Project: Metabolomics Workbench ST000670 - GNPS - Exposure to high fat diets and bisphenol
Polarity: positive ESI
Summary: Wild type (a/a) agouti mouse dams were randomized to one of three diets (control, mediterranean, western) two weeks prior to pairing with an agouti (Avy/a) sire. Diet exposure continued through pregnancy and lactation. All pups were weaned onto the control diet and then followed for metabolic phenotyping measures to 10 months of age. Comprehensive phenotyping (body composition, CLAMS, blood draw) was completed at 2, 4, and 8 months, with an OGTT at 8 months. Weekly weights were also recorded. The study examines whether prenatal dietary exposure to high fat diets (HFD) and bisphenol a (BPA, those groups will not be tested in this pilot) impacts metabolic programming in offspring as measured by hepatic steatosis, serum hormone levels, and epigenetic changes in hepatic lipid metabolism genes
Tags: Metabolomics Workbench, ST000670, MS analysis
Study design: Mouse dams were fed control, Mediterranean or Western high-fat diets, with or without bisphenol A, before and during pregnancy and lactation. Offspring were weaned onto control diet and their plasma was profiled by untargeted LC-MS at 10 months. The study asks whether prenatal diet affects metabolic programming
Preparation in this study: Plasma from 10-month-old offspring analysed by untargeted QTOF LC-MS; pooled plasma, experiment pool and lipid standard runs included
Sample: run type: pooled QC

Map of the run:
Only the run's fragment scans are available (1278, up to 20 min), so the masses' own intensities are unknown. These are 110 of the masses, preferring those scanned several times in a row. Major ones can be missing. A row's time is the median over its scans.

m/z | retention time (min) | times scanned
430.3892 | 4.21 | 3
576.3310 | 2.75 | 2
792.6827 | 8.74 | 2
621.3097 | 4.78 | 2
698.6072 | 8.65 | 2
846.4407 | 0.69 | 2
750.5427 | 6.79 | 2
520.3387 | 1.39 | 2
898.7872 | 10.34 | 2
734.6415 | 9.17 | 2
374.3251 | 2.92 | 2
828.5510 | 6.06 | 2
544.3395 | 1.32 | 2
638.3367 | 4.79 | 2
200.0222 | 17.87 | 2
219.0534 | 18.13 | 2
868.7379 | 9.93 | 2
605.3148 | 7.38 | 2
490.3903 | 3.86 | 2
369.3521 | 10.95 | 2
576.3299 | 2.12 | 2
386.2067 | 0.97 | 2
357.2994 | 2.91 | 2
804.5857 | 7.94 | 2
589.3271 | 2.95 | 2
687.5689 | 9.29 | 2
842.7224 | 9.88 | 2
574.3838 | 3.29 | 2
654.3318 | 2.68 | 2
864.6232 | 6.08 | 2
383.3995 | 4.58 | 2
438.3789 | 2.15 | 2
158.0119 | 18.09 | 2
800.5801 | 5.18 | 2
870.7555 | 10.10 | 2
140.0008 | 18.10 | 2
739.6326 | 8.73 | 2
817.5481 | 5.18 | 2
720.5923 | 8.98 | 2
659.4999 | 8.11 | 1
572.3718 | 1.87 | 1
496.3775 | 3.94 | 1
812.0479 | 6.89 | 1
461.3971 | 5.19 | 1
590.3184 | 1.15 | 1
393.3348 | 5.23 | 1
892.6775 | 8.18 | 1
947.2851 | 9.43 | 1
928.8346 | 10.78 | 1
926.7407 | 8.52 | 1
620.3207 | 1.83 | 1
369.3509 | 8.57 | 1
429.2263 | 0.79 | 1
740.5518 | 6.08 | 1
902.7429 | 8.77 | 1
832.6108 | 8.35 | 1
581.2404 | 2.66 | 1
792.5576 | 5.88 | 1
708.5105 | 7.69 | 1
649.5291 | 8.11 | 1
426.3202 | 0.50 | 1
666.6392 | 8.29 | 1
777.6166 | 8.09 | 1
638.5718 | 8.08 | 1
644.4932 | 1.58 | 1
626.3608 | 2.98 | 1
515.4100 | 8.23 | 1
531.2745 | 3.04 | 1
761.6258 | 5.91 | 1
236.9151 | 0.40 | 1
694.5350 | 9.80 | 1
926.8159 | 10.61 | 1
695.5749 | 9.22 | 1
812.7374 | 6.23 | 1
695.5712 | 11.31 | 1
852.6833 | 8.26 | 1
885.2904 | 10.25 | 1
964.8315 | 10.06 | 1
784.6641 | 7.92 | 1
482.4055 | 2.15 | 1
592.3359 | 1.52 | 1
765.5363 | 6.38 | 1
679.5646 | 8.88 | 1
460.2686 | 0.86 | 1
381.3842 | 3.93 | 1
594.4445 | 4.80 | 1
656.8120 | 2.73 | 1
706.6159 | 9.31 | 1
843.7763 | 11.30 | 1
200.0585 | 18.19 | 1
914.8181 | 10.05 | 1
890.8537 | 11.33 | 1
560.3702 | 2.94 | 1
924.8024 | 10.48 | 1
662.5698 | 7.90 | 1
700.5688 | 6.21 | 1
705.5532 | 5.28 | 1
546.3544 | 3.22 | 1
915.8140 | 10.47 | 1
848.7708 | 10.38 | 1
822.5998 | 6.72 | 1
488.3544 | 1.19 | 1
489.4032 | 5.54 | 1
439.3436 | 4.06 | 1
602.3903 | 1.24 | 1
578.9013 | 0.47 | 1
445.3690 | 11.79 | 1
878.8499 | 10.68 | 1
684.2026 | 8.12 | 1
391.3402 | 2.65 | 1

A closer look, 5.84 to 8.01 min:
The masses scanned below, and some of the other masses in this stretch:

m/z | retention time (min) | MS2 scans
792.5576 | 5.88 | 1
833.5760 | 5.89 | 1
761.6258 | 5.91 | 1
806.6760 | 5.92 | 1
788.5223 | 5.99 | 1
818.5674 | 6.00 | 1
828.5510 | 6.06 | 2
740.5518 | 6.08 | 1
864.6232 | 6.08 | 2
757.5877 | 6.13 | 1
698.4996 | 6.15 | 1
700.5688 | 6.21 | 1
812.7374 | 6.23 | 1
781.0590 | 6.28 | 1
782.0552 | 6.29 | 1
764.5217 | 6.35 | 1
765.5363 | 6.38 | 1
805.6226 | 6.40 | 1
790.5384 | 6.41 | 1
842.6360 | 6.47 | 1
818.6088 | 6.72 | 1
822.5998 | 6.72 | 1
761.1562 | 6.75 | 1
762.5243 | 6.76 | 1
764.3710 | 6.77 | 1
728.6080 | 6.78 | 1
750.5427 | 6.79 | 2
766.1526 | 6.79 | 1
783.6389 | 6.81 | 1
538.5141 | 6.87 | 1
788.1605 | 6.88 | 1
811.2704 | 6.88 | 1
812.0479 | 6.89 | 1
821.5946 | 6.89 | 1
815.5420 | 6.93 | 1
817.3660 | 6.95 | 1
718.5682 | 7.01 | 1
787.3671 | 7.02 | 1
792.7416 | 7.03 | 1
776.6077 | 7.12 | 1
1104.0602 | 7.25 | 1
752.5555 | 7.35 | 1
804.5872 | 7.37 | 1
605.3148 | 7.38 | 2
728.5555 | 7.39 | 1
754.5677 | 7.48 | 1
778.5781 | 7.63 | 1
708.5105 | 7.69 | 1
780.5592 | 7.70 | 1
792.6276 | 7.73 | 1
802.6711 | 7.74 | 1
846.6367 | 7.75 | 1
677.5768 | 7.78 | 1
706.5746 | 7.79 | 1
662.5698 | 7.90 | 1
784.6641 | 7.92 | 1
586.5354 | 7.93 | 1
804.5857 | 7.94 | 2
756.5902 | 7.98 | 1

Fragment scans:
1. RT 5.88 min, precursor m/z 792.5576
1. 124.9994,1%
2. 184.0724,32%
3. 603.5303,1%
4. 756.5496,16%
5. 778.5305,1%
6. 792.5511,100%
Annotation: Tentative composition C45H79NO8P+. Estimated probability 0.82. Likely class: Glycerophospholipids.
Assigned peaks:
  184.0724: C5H15NO4P+
  792.5511: precursor

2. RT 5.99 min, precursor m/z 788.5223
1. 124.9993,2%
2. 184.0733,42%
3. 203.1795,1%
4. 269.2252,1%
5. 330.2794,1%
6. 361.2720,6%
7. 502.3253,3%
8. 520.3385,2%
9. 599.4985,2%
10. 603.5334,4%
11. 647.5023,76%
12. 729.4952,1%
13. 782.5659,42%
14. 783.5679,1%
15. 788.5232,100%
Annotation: Ion formula C45H75NO8P+; adduct and structure open. Estimated probability 0.97. Likely class: Glycerophospholipids.
Assigned peaks:
  184.0733: C5H15NO4P+
  361.2720: C23H37O3+
  502.3253: C26H49NO6P+
  603.5334: C39H71O4+ (C6H4NO4P lost)
  647.5023: C43H67O4+ (C2H8NO4P lost)
  788.5232: precursor

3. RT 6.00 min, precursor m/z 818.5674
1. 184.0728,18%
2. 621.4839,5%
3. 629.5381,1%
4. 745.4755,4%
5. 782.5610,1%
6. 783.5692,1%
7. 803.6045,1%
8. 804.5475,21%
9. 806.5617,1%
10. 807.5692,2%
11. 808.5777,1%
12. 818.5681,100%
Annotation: Tentative composition C47H81NO8P+. This scan alone may not settle the call. Estimated probability 0.80.
Assigned peaks:
  184.0728: C5H15NO4P+
  745.4755: C43H70O8P+ (C4H11N lost)
  804.5475: C46H79NO8P+ (CH2 lost)
  818.5681: precursor

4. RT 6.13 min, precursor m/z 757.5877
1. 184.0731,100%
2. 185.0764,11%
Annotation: A weak lead: SM 37:3;O3, C42H81N2O7P, [M+H]+. This scan alone may not settle the call. Estimated probability 0.65.
Assigned peaks:
  184.0731: C5H15NO4P+

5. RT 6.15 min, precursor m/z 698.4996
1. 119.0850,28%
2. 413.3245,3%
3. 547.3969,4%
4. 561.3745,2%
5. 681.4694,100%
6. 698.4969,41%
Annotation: Tentative composition C42H68NO7+. Estimated probability 0.58.
Chance of each structure for C42H64O7 [M+NH4]+:
  0.14 CCCCCCCCCCCCCCCCCC(=O)OCC(O)C1OC(c2ccc(C)c(C)c2)OC2COC(c3ccc(C)c(C)c3)OC21
  0.86 other
Assigned peaks:
  119.0850: C9H11+
  547.3969: C33H55O6+ (C9H13NO lost)
  681.4694: C42H65O7+ (NH3 lost)
  698.4969: precursor

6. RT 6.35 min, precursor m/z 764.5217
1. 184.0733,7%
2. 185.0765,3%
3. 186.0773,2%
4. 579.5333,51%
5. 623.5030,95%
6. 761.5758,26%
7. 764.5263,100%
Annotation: Ion formula C43H75NO8P+; adduct and structure open. Estimated probability 0.95. Likely class: Glycerophospholipids. This scan alone may not settle the call.
Assigned peaks:
  184.0733: C5H15NO4P+
  579.5333: C37H71O4+ (C6H4NO4P lost)
  623.5030: C41H67O4+ (C2H8NO4P lost)
  764.5263: precursor

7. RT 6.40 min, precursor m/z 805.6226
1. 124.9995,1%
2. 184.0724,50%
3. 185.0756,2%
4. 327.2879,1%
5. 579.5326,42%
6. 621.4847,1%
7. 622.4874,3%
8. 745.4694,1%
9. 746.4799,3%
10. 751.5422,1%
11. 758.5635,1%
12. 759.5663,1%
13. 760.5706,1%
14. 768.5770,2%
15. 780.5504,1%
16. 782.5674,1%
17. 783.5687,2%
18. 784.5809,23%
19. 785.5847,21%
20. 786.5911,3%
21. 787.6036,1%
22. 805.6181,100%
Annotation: Likely formula C47H85N2O6P ([M+H]+, ion C47H86N2O6P+).

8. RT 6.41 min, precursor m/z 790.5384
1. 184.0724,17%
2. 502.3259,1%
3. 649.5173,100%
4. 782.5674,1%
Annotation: Tentative composition C45H77NO8P+.

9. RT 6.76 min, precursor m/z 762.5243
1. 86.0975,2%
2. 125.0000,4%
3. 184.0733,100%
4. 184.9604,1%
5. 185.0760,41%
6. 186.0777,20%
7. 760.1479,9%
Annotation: A weak lead: SM 38:8;O3, C43H73N2O7P, [M+H]+. The selected precursor is its M+1 isotope peak. Estimated probability 0.57.

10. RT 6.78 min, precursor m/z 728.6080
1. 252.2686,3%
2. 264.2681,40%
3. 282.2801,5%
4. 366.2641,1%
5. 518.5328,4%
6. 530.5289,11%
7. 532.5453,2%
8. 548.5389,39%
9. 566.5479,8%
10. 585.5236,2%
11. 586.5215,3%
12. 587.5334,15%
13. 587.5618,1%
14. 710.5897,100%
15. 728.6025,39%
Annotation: Likely formula C42H81NO8 ([M+H]+, ion C42H82NO8+). Estimated probability 0.99.
Assigned peaks:
  264.2681: C18H34N+
  282.2801: C18H36NO+
  530.5289: C36H68NO+ (C6H14O7 lost)
  548.5389: C36H70NO2+ (C6H12O6 lost)
  566.5479: C36H72NO3+ (C6H10O5 lost)
  710.5897: C42H80NO7+ (H2O lost)
  728.6025: precursor

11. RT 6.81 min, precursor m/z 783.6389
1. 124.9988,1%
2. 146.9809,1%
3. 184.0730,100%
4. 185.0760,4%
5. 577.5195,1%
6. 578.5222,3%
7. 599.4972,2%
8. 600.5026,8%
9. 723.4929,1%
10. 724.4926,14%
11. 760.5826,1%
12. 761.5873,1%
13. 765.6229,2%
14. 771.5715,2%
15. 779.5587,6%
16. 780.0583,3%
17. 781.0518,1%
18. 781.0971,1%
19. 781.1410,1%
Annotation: Lipid: SM 40:3;O2 (C45H87N2O6P, [M+H]+).
Assigned peaks:
  184.0730: C5H15NO4P+

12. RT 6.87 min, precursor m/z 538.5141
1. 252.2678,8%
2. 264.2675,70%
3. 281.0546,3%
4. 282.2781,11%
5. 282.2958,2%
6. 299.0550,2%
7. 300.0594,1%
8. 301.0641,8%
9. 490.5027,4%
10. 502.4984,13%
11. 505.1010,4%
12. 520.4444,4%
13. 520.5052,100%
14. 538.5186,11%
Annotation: Lipid Cer 18:1;O2/16:0 (C34H67NO3, [M+H]+), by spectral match. Belongs to ceramide.
Assigned peaks:
  252.2678: C17H34N+
  264.2675: C18H34N+
  282.2781: C18H36NO+
  502.4984: C34H64NO+ (2 H2O lost)
  520.5052: C34H66NO2+ (H2O lost)
  538.5186: precursor

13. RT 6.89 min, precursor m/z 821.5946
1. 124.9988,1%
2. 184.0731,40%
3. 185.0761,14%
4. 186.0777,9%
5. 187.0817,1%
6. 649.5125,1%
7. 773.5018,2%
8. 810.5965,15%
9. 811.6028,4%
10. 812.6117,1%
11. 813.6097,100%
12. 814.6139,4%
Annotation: Comes out with scan 11, and together they fit one molecule, C45H87N2O6P, as [M+H]+ there and [M+K]+ here. That would make the ion C45H87KN2O6P+.

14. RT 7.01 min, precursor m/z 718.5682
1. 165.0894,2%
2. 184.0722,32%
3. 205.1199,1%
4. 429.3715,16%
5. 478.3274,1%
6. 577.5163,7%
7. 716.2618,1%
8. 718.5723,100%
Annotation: Likely formula C40H80NO7P ([M+H]+, ion C40H81NO7P+). Estimated probability 0.93. Likely class: Glycerophospholipids.
Assigned peaks:
  184.0722: C5H15NO4P+
  577.5163: C37H69O4+
  718.5723: precursor

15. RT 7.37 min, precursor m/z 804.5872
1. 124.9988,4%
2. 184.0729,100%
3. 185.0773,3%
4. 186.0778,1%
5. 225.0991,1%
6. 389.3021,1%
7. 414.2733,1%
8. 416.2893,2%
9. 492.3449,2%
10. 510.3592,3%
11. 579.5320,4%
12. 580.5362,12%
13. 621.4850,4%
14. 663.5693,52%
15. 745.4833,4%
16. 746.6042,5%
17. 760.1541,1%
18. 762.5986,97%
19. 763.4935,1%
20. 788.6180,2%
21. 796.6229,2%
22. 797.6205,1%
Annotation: Tentative composition C45H84NNaO7P+. This ion alone may not settle the call. Estimated probability 0.76.

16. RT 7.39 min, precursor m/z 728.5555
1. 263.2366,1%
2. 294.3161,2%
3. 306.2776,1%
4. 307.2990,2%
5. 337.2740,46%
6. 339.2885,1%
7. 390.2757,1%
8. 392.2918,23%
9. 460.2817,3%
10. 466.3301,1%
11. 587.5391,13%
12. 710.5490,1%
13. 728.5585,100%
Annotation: Ion formula C41H79NO7P+; adduct and structure open. Estimated probability 0.99. Likely class: Glycerophospholipids.
Assigned peaks:
  307.2990: C21H39O+
  337.2740: C21H37O3+
  460.2817: C23H43NO6P+
  587.5391: C39H71O3+ (C2H8NO4P lost)
  728.5585: precursor

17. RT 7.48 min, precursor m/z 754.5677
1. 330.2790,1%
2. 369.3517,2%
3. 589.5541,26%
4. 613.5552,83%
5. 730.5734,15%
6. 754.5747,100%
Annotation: Ion formula C43H81NO7P+; adduct and structure open. Estimated probability 0.96.
Assigned peaks:
  589.5541: C39H73O3+ (C4H8NO4P lost)
  613.5552: C41H73O3+ (C2H8NO4P lost)
  754.5747: precursor

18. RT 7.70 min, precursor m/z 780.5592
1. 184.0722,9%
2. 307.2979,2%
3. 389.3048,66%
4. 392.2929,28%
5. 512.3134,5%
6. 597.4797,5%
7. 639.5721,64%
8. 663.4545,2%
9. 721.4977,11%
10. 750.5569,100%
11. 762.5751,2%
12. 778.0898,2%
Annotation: Tentative composition C44H79NO8P+. This scan alone may not settle the call. Estimated probability 0.71.
Assigned peaks:
  184.0722: C5H15NO4P+
  389.3048: C25H41O3+
  512.3134: C27H47NO6P+
  639.5721: C43H75O3+ (CH4NO5P lost)

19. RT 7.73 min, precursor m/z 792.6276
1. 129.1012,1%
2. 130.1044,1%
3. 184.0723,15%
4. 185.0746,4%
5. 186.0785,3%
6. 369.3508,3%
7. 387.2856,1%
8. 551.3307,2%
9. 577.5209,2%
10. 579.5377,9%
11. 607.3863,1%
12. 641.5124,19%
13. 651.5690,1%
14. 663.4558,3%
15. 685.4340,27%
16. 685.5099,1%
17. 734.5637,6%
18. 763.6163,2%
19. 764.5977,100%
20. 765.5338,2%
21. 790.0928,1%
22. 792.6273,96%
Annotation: Likely the lipid HexCer 39:1;O2 (C45H87NO8, [M+Na]+). This ion alone may not settle the call. Estimated probability 0.79.
Assigned peaks:
  579.5377: C37H71O4+
  764.5977: C43H83NNaO8+ (C2H4 lost)
  792.6273: precursor

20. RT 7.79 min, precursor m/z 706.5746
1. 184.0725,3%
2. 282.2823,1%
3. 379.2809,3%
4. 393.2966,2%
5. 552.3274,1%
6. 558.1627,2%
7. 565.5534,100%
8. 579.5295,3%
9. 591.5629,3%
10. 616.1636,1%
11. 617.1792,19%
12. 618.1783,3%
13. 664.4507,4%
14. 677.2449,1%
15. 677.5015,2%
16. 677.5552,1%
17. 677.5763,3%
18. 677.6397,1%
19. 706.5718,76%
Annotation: Ion formula C39H81NO7P+; adduct and structure open. Estimated probability 0.98.
Assigned peaks:
  565.5534: C37H73O3+ (C2H8NO4P lost)
  706.5718: precursor

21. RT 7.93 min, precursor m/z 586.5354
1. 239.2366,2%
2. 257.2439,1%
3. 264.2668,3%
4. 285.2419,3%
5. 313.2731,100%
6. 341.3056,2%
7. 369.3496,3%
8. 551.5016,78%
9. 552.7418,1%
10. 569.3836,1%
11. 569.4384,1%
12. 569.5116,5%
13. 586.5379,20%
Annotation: Likely formula C35H68O5 ([M+NH4]+, ion C35H72NO5+). Estimated probability 0.99. Likely class: Glycerolipids.
Assigned peaks:
  313.2731: C19H37O3+
  551.5016: C35H67O4+ (H2O + NH3 lost)
  569.5116: C35H69O5+ (NH3 lost)
  586.5379: precursor

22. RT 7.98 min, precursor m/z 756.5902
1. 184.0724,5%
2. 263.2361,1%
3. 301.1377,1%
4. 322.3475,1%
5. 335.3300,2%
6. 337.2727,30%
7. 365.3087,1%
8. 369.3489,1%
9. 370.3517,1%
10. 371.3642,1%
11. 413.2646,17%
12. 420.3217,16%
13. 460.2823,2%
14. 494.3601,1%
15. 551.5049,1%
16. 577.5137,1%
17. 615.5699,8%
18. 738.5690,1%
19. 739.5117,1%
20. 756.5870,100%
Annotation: Ion formula C43H83NO7P+; adduct and structure open. Estimated probability 1.00.
Assigned peaks:
  184.0724: C5H15NO4P+
  335.3300: C23H43O+
  337.2727: C21H37O3+
  369.3489: C27H45+
  413.2646: C19H42O7P+
  420.3217: C22H47NO4P+
  460.2823: C23H43NO6P+
  615.5699: C41H75O3+ (C2H8NO4P lost)
  756.5870: precursor

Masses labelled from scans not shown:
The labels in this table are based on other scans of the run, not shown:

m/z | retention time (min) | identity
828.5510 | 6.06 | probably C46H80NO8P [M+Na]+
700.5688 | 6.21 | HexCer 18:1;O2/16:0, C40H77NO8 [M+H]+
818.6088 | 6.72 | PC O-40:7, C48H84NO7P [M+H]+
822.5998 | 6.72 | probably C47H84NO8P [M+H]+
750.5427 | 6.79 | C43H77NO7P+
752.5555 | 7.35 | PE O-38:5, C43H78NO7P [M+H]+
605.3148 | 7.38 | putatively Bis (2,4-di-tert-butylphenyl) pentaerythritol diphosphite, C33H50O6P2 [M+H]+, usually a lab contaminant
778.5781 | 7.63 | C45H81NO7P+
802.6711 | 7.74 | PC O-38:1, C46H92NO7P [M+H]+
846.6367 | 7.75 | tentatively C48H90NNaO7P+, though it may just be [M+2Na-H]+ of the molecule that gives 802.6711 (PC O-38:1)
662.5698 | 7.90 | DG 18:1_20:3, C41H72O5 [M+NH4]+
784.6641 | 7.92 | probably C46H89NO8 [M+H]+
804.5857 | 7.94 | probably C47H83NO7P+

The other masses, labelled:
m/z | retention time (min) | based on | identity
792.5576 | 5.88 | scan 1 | tentatively C45H79NO8P+
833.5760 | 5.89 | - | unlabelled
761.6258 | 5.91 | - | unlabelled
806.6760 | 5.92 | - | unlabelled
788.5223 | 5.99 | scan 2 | C45H75NO8P+
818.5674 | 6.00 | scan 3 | tentatively C47H81NO8P+
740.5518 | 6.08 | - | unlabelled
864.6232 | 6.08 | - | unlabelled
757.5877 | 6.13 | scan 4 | tentatively SM 37:3;O3, C42H81N2O7P [M+H]+
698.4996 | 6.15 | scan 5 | tentatively C42H68NO7+
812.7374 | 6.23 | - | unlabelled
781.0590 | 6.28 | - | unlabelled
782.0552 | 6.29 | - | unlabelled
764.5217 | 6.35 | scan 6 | probably C43H75NO8P+
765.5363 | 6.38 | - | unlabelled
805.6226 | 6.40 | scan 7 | probably C47H85N2O6P [M+H]+
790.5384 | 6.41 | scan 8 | tentatively C45H77NO8P+
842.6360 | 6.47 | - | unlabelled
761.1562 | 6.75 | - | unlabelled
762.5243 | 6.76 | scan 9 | perhaps an isotope peak of C43H74N2O7P+
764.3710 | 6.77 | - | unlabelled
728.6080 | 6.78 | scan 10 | probably C42H81NO8 [M+H]+
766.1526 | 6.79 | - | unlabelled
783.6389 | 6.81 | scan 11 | SM 40:3;O2, C45H87N2O6P [M+H]+
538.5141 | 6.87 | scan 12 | putatively Cer 18:1;O2/16:0, C34H67NO3 [M+H]+
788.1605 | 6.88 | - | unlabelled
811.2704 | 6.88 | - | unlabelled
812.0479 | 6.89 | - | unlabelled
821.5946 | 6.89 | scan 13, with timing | probably [M+K]+ of the molecule that gives 783.6389 (SM 40:3;O2)
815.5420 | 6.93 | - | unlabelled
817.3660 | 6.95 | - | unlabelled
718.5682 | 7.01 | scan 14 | probably C40H80NO7P [M+H]+
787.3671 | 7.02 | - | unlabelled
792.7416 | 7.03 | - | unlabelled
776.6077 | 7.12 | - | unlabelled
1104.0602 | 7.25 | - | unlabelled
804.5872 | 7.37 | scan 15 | tentatively C45H84NNaO7P+
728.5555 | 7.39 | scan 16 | C41H79NO7P+
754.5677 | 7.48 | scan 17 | C43H81NO7P+
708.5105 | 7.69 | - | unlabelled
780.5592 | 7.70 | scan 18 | tentatively C44H79NO8P+
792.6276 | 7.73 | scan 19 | likely HexCer 39:1;O2, C45H87NO8 [M+Na]+
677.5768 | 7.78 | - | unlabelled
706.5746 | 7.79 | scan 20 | C39H81NO7P+
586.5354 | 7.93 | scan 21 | probably C35H68O5 [M+NH4]+
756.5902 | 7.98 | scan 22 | C43H83NO7P+

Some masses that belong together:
- At 6.81 min, 2 masses probably come from one molecule, SM 40:3;O2 (C45H87N2O6P): 783.6389 [M+H]+ and 821.5946 [M+K]+.